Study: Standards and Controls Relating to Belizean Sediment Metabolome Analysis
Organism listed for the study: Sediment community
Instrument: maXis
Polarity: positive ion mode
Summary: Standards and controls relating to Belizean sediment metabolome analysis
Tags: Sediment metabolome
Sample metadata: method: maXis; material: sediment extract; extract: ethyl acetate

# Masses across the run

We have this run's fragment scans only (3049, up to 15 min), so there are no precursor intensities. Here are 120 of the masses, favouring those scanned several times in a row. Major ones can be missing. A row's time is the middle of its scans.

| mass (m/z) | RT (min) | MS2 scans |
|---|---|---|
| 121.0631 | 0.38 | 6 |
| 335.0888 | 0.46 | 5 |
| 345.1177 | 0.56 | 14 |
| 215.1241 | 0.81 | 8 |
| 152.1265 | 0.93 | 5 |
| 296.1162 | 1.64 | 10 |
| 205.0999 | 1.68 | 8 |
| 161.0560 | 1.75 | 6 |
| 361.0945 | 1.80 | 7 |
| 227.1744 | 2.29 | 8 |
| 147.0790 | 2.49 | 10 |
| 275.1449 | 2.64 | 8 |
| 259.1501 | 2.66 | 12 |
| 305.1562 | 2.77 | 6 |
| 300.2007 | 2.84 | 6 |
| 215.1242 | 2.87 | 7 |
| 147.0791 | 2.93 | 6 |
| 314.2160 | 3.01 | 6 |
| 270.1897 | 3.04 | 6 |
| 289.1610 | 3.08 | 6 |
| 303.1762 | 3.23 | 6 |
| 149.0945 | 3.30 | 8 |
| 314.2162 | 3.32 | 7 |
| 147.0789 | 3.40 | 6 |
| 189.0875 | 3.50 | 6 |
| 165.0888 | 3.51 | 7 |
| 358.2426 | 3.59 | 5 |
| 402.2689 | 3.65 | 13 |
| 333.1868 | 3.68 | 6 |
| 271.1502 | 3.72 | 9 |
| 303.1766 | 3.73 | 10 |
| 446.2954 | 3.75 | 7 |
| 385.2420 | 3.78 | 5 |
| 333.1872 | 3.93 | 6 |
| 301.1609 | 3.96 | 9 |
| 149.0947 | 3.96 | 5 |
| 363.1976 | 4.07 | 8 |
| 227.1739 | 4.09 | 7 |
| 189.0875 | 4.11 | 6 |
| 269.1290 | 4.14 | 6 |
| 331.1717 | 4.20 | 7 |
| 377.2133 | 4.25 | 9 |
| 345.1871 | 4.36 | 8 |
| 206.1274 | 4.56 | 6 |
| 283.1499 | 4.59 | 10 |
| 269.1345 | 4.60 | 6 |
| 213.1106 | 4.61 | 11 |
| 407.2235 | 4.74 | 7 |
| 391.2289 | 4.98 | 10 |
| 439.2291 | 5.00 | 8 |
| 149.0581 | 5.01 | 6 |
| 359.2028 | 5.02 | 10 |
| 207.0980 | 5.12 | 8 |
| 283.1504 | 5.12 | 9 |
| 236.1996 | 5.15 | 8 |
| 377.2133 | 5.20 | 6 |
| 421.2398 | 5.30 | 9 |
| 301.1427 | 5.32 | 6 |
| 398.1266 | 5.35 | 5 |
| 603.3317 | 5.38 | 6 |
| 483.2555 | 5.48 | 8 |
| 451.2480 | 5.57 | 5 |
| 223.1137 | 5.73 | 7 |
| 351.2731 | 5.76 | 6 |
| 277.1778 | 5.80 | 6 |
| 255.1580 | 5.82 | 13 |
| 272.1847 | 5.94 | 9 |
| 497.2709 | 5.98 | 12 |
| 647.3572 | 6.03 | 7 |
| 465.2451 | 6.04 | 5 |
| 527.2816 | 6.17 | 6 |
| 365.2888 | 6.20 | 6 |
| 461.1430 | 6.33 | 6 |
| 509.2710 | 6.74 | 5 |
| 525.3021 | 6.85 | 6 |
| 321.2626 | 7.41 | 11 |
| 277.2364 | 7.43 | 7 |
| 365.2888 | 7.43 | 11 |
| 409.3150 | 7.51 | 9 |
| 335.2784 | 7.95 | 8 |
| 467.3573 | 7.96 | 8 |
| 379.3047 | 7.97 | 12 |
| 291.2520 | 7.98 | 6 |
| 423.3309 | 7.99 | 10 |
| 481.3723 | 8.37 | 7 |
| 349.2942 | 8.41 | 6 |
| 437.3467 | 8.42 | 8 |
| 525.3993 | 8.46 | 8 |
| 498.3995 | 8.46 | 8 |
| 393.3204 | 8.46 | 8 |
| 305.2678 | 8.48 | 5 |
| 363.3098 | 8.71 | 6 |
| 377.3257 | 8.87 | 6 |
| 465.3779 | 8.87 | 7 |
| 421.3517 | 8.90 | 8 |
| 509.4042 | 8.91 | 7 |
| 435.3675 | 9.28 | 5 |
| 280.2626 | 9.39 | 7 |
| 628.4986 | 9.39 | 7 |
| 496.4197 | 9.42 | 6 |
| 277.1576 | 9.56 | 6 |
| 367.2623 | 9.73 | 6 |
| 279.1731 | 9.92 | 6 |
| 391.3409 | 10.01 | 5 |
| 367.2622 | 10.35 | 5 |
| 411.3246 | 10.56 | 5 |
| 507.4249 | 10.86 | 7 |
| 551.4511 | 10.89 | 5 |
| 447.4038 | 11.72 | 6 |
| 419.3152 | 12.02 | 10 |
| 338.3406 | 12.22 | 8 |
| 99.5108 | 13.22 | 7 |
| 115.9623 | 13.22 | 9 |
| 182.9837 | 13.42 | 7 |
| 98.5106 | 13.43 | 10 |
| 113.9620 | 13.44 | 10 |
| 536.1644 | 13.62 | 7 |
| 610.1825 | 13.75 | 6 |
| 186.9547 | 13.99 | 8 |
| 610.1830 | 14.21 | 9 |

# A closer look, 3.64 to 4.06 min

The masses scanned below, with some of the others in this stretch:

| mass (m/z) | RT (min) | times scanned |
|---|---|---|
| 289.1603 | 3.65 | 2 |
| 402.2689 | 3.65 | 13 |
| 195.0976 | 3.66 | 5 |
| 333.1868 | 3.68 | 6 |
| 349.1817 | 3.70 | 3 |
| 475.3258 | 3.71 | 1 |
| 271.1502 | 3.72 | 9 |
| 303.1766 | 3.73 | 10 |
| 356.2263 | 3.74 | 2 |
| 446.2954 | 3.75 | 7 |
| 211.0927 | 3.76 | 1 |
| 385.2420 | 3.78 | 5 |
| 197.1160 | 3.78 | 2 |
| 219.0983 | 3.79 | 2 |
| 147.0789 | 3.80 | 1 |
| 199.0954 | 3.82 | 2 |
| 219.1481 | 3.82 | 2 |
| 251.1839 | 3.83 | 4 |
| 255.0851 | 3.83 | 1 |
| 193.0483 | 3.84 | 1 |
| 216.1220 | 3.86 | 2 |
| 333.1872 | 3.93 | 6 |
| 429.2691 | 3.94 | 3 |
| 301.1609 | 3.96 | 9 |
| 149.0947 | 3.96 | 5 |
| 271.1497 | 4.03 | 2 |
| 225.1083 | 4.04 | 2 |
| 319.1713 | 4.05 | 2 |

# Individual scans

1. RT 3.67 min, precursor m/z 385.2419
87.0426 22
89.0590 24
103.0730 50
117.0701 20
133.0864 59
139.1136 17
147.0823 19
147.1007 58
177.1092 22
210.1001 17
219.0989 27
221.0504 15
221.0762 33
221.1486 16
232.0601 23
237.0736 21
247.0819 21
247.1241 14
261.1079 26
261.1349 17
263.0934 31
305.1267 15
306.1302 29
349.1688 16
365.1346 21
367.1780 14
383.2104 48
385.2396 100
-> Tentative composition C17H37O9+. Much of the strong signal is not assigned to this ion.

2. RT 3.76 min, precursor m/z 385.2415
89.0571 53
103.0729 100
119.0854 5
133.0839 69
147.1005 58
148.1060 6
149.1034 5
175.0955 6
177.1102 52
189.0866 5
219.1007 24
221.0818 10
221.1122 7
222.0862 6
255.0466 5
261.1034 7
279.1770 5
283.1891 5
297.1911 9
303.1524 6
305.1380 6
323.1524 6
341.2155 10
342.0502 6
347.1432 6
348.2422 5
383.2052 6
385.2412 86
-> Tentative composition C17H37O9+. Much of the strong signal is not assigned to this ion.

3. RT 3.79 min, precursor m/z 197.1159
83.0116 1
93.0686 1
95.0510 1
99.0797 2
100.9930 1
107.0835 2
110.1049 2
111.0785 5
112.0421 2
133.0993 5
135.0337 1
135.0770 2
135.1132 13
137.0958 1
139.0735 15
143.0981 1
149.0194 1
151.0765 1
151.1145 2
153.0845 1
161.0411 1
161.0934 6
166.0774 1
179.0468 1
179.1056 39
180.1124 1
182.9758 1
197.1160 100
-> Neutral losses: H2O to 179.1056, 2 H2O to 161.0934, CH2O2 + H2O to 133.0993. Small ions: 99.0797 C6H11O+. No confident formula. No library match.

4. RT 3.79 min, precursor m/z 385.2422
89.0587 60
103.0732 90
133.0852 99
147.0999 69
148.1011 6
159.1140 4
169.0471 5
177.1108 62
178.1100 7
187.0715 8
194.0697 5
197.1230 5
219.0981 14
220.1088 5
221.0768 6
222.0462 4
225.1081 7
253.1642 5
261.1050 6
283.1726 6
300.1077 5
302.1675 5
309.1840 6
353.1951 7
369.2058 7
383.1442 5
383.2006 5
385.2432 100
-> Small ions: 133.0852 C6H13O3+, 89.0587 C4H9O2+. Possible markers: 133.0852 (polyethylene glycol unit), 89.0587 (polyethylene glycol unit). No confident formula. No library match.

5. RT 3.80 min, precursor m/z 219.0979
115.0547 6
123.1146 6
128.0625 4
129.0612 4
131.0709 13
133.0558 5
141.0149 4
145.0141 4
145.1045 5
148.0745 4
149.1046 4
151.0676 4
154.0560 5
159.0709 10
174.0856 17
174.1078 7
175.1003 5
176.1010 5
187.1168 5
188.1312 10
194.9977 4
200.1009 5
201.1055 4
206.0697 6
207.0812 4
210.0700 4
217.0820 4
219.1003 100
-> No confident formula. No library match.

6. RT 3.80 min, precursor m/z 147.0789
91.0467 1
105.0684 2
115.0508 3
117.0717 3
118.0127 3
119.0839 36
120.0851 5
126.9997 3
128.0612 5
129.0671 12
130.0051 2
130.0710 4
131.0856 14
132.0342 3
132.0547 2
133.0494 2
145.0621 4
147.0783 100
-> Neutral losses: H2O to 129.0671, CO to 119.0839. No confident formula. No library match.

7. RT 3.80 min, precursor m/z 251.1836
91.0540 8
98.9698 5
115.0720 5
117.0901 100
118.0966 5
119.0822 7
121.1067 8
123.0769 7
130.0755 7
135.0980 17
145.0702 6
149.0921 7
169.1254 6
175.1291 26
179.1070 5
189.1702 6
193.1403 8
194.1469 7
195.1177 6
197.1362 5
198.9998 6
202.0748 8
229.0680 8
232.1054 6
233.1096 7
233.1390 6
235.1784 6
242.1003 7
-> Small ions: 118.0966 C4H12N3O+, 117.0901 C6H13O2+, 91.0540 C7H7+. No confident formula. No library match.

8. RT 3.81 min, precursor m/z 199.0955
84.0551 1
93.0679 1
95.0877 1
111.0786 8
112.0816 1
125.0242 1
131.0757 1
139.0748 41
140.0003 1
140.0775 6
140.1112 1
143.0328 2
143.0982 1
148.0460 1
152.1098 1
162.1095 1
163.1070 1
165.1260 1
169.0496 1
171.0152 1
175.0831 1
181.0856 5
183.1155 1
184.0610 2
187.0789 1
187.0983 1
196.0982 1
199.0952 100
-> Ion C10H15O4+, likely [M+H]+ of C10H14O4; structure open. Estimated probability 0.79.
Fragment ions:
139.0748 C8H11O2+ (loss of C2H4O2)
143.0328 C6H7O4+ (loss of C4H8)
181.0856 C10H13O3+ (loss of H2O)
199.0952 C10H15O4+ precursor
Chance of each structure for C10H14O4 [M+H]+:
10% 3,4-diacetylhexane-2,5-dione, CC(=O)C(C(C)=O)C(C(C)=O)C(C)=O
6% 2,6-dimethylocta-2,4-dienedioic acid, CC(=CC=CC(C)CC(=O)O)C(=O)O
84% something else

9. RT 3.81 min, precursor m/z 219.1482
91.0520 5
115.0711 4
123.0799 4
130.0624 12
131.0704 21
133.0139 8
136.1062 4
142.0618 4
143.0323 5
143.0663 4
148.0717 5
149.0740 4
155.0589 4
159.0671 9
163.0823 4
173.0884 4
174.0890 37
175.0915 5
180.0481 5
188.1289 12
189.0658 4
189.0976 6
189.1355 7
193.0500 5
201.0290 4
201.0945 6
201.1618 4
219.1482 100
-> The ion is C13H19N2O+.

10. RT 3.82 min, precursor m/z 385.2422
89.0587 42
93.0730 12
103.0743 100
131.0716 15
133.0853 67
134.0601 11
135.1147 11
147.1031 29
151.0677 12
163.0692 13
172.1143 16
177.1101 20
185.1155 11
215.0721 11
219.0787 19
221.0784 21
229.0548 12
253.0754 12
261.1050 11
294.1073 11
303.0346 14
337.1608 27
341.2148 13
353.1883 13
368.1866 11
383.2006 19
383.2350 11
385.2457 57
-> Small ions: 133.0853 C6H13O3+, 89.0587 C4H9O2+. Possible markers: 133.0853 (polyethylene glycol unit), 89.0587 (polyethylene glycol unit). Candidate ion formulas, none certain: C17H37O9+, score 0.13. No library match.

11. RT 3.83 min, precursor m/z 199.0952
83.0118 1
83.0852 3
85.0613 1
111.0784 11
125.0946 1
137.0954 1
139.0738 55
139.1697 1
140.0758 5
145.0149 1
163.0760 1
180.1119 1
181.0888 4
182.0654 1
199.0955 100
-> Ion C10H15O4+, likely [M+H]+ of C10H14O4; structure open. A better scan would help confirm this. Estimated probability 0.73.
Fragment ions:
83.0852 C6H11+ (loss of C4H4O4)
139.0738 C8H11O2+ (loss of C2H4O2)
199.0955 C10H15O4+ precursor
Chance of each structure for C10H14O4 [M+H]+:
7% 3,4-diacetylhexane-2,5-dione, CC(=O)C(C(C)=O)C(C(C)=O)C(C)=O
4% 2,6-dimethylocta-2,4-dienedioic acid, CC(=CC=CC(C)CC(=O)O)C(=O)O
89% something else

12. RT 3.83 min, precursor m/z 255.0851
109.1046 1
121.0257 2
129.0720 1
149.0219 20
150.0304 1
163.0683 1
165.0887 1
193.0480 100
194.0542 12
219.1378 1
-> Ion C12H15O6+, likely [M+H]+ of C12H14O6; structure open. Estimated probability 0.99. Class: Benzene and substituted derivatives.
Fragment ions:
149.0219 C8H5O3+ (loss of C4H10O3)
193.0480 C10H9O4+ (loss of C2H6O2)
Chance of each structure for C12H14O6 [M+H]+:
31% Bis(2-Hydroxyethyl) terephthalate, O=C(OCCO)c1ccc(C(=O)OCCO)cc1
16% bis(2-hydroxyethyl) benzene-1,2-dicarboxylate, O=C(OCCO)c1ccccc1C(=O)OCCO
53% something else

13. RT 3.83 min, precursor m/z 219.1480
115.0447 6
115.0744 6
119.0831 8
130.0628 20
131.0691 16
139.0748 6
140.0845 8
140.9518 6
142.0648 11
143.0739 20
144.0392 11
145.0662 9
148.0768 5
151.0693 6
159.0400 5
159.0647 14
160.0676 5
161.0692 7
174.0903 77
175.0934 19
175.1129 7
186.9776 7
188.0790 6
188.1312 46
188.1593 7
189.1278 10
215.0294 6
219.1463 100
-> The ion is C13H19N2O+. A better scan would help confirm this.

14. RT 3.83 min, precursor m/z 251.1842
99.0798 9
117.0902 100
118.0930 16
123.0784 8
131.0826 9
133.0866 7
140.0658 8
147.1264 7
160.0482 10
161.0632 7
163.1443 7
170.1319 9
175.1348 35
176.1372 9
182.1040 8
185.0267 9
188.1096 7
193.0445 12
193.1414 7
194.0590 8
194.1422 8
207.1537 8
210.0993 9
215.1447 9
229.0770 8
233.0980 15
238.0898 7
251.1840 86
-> Small ions: 117.0902 C6H13O2+. No confident formula. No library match.

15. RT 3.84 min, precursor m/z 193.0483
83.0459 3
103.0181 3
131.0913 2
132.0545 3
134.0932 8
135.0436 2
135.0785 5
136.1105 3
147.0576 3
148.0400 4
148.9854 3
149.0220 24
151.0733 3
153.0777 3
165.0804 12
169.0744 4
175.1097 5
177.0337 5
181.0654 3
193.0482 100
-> Small ions: 132.0545 C7H6N3+. No confident formula. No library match.

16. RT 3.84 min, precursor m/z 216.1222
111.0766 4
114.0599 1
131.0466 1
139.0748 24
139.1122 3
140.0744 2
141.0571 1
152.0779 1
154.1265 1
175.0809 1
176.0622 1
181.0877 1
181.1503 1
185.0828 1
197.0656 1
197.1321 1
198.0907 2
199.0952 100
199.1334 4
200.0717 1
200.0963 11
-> Comes out with scan 8, and together they fit one molecule, C10H14O4, as [M+H]+ there and [M+NH4]+ here. That would make the ion C10H18NO4+.
Fragment ions:
139.0748 C8H11O2+ (loss of C2H7NO2)
199.0952 C10H15O4+ (loss of NH3)

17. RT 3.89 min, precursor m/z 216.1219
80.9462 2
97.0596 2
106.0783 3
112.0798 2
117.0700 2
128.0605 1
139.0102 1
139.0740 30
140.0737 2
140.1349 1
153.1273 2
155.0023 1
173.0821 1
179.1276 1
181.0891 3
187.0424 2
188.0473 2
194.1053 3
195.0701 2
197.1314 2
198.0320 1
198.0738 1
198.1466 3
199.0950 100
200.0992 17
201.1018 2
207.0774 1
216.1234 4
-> Elutes with scan 8, and together they fit one molecule, C10H14O4, as [M+H]+ there and [M+NH4]+ here. So this ion is probably C10H18NO4+.
Fragment ions:
139.0740 C8H11O2+ (loss of C2H7NO2)
199.0950 C10H15O4+ (loss of NH3)
216.1234 C10H18NO4+ precursor

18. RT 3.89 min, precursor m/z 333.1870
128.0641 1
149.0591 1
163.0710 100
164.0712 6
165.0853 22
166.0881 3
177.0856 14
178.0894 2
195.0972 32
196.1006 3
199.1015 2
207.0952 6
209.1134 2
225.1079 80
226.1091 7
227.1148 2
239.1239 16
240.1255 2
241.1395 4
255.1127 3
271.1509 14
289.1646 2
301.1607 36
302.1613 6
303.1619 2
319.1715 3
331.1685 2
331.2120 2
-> Ion C12H25N6O5+, likely [M+H]+ of C12H24N6O5; structure open. Estimated probability 0.96.
Fragment ions:
165.0853 C5H13N2O4+ (loss of C7H12N4O)
177.0856 C6H13N2O4+ (loss of C6H12N4O)
195.0972 C6H15N2O5+ (loss of C6H10N4)
207.0952 C7H15N2O5+ (loss of C5H10N4)
239.1239 C9H15N6O2+
301.1607 C11H21N6O4+ (loss of CH4O)
Chance of each structure for C12H24N6O5 [M+H]+:
47% COCN(COC)c1nc(NCO)nc(N(COC)COC)n1
30% COCNc1nc(N(CO)COC)nc(N(COC)COC)n1
23% something else

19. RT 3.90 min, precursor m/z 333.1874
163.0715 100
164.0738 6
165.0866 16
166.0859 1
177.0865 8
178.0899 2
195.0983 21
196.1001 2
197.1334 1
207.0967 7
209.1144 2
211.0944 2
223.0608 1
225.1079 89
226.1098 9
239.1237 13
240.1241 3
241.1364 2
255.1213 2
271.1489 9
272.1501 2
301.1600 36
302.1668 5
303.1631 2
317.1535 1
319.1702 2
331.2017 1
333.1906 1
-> Ion C12H25N6O5+, likely [M+H]+ of C12H24N6O5; structure open. Estimated probability 0.97.
Fragment ions:
163.0715 C6H7N6+
195.0983 C9H13N3O2+•
207.0967 C7H15N2O5+ (loss of C5H10N4)
239.1237 C9H15N6O2+
271.1489 C10H19N6O3+ (loss of C2H6O2)
301.1600 C11H21N6O4+ (loss of CH4O)
Chance of each structure for C12H24N6O5 [M+H]+:
47% COCN(COC)c1nc(NCO)nc(N(COC)COC)n1
30% COCNc1nc(N(CO)COC)nc(N(COC)COC)n1
23% something else

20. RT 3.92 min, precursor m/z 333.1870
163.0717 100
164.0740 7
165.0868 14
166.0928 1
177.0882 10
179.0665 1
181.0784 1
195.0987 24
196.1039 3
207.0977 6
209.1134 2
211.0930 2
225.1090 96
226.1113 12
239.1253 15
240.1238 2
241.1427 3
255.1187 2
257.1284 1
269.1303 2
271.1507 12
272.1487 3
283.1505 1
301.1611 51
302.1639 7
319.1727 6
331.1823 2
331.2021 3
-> Ion C12H25N6O5+, likely [M+H]+ of C12H24N6O5; structure open. Estimated probability 0.96.
Fragment ions:
163.0717 C6H7N6+
195.0987 C9H13N3O2+•
225.1090 C10H15N3O3+•
239.1253 C11H17N3O3+•
301.1611 C11H21N6O4+ (loss of CH4O)
Chance of each structure for C12H24N6O5 [M+H]+:
47% COCN(COC)c1nc(NCO)nc(N(COC)COC)n1
30% COCNc1nc(N(CO)COC)nc(N(COC)COC)n1
23% something else

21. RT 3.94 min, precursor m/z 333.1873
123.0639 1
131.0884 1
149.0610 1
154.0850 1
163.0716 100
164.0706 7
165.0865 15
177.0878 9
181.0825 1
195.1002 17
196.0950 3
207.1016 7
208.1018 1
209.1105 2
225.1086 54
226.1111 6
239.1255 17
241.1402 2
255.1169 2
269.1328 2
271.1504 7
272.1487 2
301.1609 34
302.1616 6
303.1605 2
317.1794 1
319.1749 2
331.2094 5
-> Ion C12H25N6O5+, likely [M+H]+ of C12H24N6O5; structure open. Estimated probability 0.97.
Fragment ions:
163.0716 C6H7N6+
177.0878 C7H9N6+
225.1086 C10H15N3O3+•
239.1255 C11H17N3O3+•
301.1609 C11H21N6O4+ (loss of CH4O)
Chance of each structure for C12H24N6O5 [M+H]+:
47% COCN(COC)c1nc(NCO)nc(N(COC)COC)n1
30% COCNc1nc(N(CO)COC)nc(N(COC)COC)n1
23% something else

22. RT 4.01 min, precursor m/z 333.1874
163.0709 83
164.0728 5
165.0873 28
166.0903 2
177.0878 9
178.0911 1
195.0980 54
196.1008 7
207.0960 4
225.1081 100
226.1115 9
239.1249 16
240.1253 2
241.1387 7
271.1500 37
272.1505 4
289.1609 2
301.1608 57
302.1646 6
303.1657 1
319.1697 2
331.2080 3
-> Ion C12H25N6O5+, likely [M+H]+ of C12H24N6O5; structure open. Estimated probability 0.96.
Fragment ions:
165.0873 C6H9N6+
177.0878 C7H9N6+
195.0980 C9H13N3O2+•
239.1249 C11H17N3O3+•
241.1387 C9H17N6O2+ (loss of C3H8O3)
271.1500 C10H19N6O3+ (loss of C2H6O2)
301.1608 C11H21N6O4+ (loss of CH4O)
Chance of each structure for C12H24N6O5 [M+H]+:
47% COCN(COC)c1nc(NCO)nc(N(COC)COC)n1
30% COCNc1nc(N(CO)COC)nc(N(COC)COC)n1
23% something else

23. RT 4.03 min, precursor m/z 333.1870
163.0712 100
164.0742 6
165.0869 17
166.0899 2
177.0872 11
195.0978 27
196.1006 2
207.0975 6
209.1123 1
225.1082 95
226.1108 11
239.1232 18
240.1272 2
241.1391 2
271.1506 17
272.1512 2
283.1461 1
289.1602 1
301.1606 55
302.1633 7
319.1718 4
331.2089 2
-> Ion C12H25N6O5+, likely [M+H]+ of C12H24N6O5; structure open. Estimated probability 0.97.
Fragment ions:
163.0712 C6H7N6+
165.0869 C6H9N6+
177.0872 C7H9N6+
239.1232 C9H15N6O2+
301.1606 C11H21N6O4+ (loss of CH4O)
Chance of each structure for C12H24N6O5 [M+H]+:
47% COCN(COC)c1nc(NCO)nc(N(COC)COC)n1
30% COCNc1nc(N(CO)COC)nc(N(COC)COC)n1
23% something else

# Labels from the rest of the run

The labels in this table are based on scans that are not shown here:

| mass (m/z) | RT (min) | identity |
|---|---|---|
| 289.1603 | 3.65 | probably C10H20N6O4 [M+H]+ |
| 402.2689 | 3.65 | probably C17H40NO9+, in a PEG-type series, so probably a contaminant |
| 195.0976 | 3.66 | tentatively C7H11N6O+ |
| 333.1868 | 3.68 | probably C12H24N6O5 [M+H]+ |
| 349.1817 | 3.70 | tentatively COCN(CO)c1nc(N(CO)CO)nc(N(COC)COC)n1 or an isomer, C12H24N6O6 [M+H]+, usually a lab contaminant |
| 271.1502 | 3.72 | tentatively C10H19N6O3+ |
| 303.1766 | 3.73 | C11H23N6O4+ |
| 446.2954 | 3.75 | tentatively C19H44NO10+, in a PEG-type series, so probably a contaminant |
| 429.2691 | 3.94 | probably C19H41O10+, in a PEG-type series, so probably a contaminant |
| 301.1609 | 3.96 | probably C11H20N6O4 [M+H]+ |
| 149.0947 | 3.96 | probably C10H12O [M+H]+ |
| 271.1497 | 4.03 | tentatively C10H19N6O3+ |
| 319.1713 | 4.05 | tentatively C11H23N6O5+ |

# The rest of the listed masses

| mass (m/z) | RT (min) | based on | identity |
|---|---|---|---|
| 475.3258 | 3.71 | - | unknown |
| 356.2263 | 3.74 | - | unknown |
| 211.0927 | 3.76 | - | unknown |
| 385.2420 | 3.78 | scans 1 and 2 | tentatively C17H37O9+ (the spectrum may be mixed), in a PEG-type series, so probably a contaminant |
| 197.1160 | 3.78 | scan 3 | unknown |
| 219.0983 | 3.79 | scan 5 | unknown |
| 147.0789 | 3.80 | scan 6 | unknown |
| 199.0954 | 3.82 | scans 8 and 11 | probably C10H14O4 [M+H]+ |
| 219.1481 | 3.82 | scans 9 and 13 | probably C13H19N2O+ |
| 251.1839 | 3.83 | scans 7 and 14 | unknown |
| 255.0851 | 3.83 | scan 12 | probably C12H14O6 [M+H]+ |
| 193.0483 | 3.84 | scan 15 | unknown |
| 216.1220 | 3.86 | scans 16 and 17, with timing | probably [M+NH4]+ of the molecule that gives 199.0954 (C10H14O4) |
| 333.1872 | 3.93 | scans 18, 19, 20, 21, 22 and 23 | probably C12H24N6O5 [M+H]+ |
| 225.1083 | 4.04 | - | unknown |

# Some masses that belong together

- At 3.82 min, 2 masses probably come from one molecule, C10H14O4: 199.0954 [M+H]+ and 216.1220 [M+NH4]+.